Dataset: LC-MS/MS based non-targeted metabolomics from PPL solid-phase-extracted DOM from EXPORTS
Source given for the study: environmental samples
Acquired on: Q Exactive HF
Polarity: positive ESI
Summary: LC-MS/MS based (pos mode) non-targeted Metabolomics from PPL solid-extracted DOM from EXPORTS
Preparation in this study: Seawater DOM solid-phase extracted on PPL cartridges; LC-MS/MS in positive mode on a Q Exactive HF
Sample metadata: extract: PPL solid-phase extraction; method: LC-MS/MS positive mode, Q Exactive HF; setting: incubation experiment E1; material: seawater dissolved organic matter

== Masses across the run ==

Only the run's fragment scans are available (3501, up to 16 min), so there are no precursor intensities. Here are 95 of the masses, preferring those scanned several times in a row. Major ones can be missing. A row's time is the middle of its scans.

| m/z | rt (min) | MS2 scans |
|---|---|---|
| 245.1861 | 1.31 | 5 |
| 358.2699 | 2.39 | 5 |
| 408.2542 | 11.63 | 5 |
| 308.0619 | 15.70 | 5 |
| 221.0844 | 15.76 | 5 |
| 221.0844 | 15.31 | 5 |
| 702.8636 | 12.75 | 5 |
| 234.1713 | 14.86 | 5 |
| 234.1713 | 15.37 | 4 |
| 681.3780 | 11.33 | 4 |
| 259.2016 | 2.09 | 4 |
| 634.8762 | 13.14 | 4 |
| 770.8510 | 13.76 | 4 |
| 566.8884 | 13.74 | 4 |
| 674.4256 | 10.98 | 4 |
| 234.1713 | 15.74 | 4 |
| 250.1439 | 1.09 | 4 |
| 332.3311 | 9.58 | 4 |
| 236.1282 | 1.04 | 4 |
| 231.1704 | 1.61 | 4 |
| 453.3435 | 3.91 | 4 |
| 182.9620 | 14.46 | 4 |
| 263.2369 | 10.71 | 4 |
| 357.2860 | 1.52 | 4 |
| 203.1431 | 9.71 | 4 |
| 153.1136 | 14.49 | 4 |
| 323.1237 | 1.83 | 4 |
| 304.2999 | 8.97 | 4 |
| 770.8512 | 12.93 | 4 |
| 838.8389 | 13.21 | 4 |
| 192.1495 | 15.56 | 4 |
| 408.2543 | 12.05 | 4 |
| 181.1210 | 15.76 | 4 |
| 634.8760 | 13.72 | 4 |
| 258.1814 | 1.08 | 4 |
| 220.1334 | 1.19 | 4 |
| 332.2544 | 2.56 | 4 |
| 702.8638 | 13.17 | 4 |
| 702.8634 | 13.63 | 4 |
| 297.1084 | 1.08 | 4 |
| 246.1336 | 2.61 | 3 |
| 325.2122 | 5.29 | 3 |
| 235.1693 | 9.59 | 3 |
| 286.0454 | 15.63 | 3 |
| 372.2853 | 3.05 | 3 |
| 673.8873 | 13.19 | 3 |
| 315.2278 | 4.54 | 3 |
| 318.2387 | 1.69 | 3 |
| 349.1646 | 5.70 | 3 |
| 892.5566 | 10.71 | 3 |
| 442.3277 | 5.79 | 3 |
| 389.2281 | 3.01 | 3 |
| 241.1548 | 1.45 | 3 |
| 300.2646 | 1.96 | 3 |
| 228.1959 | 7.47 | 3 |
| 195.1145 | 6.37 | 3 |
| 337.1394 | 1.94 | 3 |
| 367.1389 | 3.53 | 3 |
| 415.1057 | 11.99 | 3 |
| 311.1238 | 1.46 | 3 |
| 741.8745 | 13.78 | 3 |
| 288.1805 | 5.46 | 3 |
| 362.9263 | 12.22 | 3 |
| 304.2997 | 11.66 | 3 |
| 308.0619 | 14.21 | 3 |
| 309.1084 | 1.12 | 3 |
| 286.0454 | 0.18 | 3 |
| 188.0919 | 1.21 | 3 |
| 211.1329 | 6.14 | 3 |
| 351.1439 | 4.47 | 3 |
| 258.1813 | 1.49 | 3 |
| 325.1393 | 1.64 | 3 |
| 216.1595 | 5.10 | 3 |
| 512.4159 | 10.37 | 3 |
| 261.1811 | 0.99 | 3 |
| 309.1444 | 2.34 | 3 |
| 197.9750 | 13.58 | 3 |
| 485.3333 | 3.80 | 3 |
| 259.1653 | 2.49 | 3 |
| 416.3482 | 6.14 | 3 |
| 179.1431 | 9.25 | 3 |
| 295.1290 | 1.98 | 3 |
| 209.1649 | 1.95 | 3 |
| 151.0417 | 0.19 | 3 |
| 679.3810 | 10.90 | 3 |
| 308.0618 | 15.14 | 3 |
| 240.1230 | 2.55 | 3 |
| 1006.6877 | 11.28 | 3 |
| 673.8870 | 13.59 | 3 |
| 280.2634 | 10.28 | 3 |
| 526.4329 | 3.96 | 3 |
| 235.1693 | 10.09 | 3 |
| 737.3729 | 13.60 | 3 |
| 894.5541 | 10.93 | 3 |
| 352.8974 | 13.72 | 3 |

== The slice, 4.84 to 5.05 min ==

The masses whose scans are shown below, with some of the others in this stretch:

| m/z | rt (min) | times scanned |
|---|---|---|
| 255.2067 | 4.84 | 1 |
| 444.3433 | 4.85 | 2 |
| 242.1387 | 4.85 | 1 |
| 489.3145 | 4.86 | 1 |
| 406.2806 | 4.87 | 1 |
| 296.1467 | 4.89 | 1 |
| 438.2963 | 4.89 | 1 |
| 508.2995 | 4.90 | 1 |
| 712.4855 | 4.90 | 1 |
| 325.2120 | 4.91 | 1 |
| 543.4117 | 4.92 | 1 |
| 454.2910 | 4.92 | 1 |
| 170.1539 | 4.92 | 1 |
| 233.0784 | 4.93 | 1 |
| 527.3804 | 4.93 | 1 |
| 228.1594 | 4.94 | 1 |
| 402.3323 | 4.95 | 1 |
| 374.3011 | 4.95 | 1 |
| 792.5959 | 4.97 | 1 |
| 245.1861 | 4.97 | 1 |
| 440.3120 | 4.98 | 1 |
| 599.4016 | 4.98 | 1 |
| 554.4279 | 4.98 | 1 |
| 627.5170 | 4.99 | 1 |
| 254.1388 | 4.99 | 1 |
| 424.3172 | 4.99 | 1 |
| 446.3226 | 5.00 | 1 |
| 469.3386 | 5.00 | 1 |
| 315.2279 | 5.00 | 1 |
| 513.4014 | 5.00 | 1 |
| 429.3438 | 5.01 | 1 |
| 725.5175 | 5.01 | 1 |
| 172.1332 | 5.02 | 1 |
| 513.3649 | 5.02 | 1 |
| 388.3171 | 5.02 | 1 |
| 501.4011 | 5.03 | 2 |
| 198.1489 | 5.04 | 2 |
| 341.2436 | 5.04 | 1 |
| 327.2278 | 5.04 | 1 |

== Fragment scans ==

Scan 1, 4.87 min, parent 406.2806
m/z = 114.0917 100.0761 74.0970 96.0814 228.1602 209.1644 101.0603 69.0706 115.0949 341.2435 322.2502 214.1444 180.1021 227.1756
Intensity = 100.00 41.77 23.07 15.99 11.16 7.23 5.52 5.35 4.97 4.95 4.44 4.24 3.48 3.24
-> Small ions: 114.0917 C6H12NO+, 101.0603 C5H9O2+, 100.0761 C5H10NO+, 96.0814 C6H10N+, 74.0970 C4H12N+. Ranked ion formulas (unconfirmed): C20H40NO7+, score 0.33.

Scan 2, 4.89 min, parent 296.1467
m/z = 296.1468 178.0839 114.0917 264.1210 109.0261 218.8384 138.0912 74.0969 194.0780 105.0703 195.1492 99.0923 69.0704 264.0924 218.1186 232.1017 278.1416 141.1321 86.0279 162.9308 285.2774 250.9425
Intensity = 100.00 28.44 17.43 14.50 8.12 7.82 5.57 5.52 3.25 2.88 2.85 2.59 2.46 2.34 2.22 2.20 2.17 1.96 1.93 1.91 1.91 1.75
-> Composition C13H23NNaO5+; not identified further. Another ion of the same compound would help confirm this.

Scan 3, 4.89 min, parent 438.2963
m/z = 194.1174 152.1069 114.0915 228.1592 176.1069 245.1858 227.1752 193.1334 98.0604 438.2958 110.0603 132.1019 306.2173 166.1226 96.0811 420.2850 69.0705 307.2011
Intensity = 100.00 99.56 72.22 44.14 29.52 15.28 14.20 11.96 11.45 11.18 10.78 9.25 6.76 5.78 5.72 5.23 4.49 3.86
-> Assigned product ions: 194.1174 C11H16NO2+, 152.1069 C9H14NO+. Likely formula C23H39N3O5 ([M+H]+, ion C23H40N3O5+).

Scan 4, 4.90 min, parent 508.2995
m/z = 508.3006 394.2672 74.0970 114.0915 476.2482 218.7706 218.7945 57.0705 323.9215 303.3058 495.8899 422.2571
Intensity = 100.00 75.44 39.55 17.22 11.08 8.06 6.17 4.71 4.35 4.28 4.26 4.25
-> Composition C24H43N3NaO7+; not identified further. Another ion of the same compound would help confirm this.

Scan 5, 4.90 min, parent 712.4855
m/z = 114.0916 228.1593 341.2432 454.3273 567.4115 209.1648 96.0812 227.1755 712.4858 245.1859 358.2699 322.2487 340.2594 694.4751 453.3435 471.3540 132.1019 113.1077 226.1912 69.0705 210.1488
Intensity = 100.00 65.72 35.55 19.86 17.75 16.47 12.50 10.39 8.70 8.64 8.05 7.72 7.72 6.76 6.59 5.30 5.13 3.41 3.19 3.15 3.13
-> Peaks explained: 567.4115 C30H55N4O6+, 228.1593 C12H22NO3+, 209.1648 C12H21N2O+, 114.0916 C6H12NO+. [M+H]+ of C36H65N5O9, probably O=C(O)CCCCCNC(=O)CCCCCNC(=O)CCCCCNC(=O)CCCCCNC(=O)CCCCCNC(=O)CCCCC(=O)O.
Chance of each structure for C36H65N5O9 [M+H]+: O=C(O)CCCCCNC(=O)CCCCCNC(=O)CCCCCNC(=O)CCCCCNC(=O)CCCCCNC(=O)CCCCC(=O)O, p=71%; none of these, p=29%

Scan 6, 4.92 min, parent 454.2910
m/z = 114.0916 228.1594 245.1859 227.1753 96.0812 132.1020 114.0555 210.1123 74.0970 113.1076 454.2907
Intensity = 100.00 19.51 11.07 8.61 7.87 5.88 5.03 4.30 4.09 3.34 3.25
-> Peaks explained: 245.1859 C12H25N2O3+, 228.1594 C12H22NO3+, 114.0916 C6H12NO+. Best ion formula, uncertain: C23H40N3O6+.

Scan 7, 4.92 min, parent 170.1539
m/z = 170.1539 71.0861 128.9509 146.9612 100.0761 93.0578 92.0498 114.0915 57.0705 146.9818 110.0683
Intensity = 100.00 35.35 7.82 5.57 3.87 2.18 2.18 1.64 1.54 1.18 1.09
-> Fragment formulas: 114.0915 C6H12NO+, 100.0761 C5H10NO+, 71.0861 C5H11+, 57.0705 C4H9+. Composition C10H20NO+; not identified further. May be an in-source fragment.

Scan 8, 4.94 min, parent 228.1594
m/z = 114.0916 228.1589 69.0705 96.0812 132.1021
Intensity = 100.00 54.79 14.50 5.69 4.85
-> Assigned product ions: 114.0916 C6H12NO+, 69.0705 C5H9+. Composition C12H22NO3+; not identified further. May be an in-source fragment.

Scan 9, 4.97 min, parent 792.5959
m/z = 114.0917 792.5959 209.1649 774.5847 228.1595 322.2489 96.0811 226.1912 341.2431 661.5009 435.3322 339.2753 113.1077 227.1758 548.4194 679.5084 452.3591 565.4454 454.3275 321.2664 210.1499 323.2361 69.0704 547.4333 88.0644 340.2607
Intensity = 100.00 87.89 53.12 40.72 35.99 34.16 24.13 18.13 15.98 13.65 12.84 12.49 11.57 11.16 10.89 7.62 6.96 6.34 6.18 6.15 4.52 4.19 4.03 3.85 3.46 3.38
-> Small ions: 114.0917 C6H12NO+, 113.1077 C6H13N2+, 96.0811 C6H10N+.

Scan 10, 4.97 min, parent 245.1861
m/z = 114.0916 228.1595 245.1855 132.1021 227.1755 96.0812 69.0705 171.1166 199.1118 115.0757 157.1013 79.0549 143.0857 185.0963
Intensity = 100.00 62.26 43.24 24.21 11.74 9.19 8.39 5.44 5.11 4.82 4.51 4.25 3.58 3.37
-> Peaks explained: 228.1595 C12H22NO3+, 227.1755 C12H23N2O2+, 132.1021 C6H14NO2+, 114.0916 C6H12NO+, 96.0812 C6H10N+, 69.0705 C5H9+. Composition C12H25N2O3+; not identified further. Class: Fatty Acyls.

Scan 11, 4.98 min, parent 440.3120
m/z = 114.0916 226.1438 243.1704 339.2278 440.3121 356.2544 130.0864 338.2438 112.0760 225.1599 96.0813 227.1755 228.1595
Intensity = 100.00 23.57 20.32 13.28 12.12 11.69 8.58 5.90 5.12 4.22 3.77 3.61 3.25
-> Peaks explained: 356.2544 C18H34N3O4+, 339.2278 C18H31N2O4+, 243.1704 C12H23N2O3+, 226.1438 C12H20NO3+, 130.0864 C6H12NO2+, 114.0916 C6H12NO+. Composition C23H42N3O5+; not identified further.

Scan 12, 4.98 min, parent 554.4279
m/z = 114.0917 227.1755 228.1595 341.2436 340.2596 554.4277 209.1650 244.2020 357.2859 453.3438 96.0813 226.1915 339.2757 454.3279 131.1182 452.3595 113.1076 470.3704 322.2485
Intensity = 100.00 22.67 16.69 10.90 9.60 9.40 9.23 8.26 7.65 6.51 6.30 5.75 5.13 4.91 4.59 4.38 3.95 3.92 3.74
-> Peaks explained: 228.1595 C12H22NO3+, 227.1755 C12H23N2O2+, 114.0917 C6H12NO+. Likely formula C29H55N5O5 ([M+H]+, ion C29H56N5O5+).

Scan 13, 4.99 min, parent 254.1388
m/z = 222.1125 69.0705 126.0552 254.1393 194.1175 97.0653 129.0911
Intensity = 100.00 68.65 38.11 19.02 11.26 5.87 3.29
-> Precursor loses CH4O to 222.1125, C2H4O2 to 194.1175. Assigned ions: 222.1125 C12H16NO3+, 194.1175 C11H16NO2+, 126.0552 C6H8NO2+, 97.0653 C6H9O+, 69.0705 C5H9+. Best ion formula, uncertain: C13H20NO4+.
Chance of each structure for C13H19NO4 [M+H]+: methyl 6-(3,4-dimethyl-2,5-dioxopyrrol-1-yl)hexanoate, COC(=O)CCCCCN1C(=O)C(C)=C(C)C1=O, p=15%; none of these, p=85%

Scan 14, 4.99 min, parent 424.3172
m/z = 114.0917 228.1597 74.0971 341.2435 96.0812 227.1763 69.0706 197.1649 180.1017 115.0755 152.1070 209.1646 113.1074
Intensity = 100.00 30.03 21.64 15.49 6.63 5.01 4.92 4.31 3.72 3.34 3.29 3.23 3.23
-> Ranked ion formulas (unconfirmed): C23H42N3O4+, score 0.70. Top candidate: [M+H]+ of C23H41N3O4. Assuming C23H42N3O4+: fragment formulas: 228.1597 C12H22NO3+, 114.0917 C6H12NO+, 74.0971 C4H12N+.

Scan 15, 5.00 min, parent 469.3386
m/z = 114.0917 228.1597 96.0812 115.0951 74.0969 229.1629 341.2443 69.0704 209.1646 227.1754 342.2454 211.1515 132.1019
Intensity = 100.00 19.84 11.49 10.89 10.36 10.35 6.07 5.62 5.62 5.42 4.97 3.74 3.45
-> Best ion formula, uncertain: C24H45N4O5+. Another ion of the same compound would help confirm this.

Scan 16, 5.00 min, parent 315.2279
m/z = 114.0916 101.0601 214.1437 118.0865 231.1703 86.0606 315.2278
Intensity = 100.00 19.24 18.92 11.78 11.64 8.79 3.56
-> Peaks explained: 114.0916 C6H12NO+, 101.0601 C5H9O2+. Composition C16H31N2O4+; not identified further. Class: Fatty Acyls.

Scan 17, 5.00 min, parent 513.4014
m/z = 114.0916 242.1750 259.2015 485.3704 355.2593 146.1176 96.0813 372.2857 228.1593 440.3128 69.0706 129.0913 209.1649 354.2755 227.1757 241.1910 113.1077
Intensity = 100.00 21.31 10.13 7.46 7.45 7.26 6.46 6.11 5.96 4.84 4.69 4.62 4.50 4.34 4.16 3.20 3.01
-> Small ions: 146.1176 C7H16NO2+, 114.0916 C6H12NO+, 96.0813 C6H10N+. Ranked ion formulas (unconfirmed): C27H53N4O5+, score 0.26.

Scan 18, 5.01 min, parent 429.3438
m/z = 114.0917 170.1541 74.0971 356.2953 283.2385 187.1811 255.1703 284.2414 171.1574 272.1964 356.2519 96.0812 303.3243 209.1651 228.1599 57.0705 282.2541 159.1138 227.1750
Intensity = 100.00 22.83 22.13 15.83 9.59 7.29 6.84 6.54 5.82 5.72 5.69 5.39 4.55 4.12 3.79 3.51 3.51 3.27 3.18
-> Small ions: 170.1541 C10H20NO+, 114.0917 C6H12NO+, 96.0812 C6H10N+, 74.0971 C4H12N+. Ranked ion formulas (unconfirmed): C22H45N4O4+, score 0.25.

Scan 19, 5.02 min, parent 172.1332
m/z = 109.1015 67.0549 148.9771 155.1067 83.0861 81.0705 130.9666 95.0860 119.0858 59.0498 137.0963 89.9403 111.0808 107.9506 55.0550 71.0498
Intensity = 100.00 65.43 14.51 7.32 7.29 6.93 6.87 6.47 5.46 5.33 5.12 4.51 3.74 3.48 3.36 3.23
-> Assigned ions: 109.1015 C8H13+, 67.0549 C5H7+. Likely formula C9H14O2 ([M+NH4]+, ion C9H18NO2+).

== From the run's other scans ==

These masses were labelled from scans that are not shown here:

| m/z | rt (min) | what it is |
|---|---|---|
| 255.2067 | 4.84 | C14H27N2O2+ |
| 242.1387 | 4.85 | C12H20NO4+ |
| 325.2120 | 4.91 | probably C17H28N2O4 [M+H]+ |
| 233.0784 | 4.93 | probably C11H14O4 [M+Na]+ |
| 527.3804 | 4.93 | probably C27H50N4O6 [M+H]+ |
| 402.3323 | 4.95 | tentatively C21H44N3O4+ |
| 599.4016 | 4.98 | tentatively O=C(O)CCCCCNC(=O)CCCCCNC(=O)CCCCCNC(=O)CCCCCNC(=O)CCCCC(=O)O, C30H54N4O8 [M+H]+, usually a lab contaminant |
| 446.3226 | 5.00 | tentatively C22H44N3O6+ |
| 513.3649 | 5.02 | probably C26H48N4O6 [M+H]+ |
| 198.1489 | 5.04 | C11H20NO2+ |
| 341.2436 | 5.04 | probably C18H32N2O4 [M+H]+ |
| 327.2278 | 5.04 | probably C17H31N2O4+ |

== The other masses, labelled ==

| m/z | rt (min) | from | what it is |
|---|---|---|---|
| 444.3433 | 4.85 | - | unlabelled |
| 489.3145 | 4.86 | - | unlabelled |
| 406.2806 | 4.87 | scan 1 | unlabelled |
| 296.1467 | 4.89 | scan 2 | probably C13H23NNaO5+ |
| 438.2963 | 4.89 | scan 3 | probably C23H39N3O5 [M+H]+ |
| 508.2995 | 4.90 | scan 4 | probably C24H43N3NaO7+ |
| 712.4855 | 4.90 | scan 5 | likely O=C(O)CCCCCNC(=O)CCCCCNC(=O)CCCCCNC(=O)CCCCCNC(=O)CCCCCNC(=O)CCCCC(=O)O, C36H65N5O9 [M+H]+, usually a lab contaminant |
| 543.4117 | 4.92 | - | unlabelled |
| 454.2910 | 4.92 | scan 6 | tentatively C23H40N3O6+ |
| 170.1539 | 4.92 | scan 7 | C10H20NO+ |
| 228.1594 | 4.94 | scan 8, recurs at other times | C12H22NO3+ (perhaps background, or a peak's tail) |
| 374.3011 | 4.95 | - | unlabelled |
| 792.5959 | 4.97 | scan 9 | unlabelled |
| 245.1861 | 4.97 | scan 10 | C12H25N2O3+ |
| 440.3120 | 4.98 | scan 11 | C23H42N3O5+ |
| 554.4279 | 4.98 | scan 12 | probably C29H55N5O5 [M+H]+ |
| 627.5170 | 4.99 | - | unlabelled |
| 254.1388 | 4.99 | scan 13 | tentatively C13H20NO4+ |
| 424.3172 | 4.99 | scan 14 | unlabelled |
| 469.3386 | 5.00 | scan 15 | tentatively C24H45N4O5+ |
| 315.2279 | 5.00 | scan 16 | C16H31N2O4+ |
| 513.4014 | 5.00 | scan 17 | unlabelled |
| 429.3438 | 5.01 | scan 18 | unlabelled |
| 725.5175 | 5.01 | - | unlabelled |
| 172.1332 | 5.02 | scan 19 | probably C9H14O2 [M+NH4]+ |
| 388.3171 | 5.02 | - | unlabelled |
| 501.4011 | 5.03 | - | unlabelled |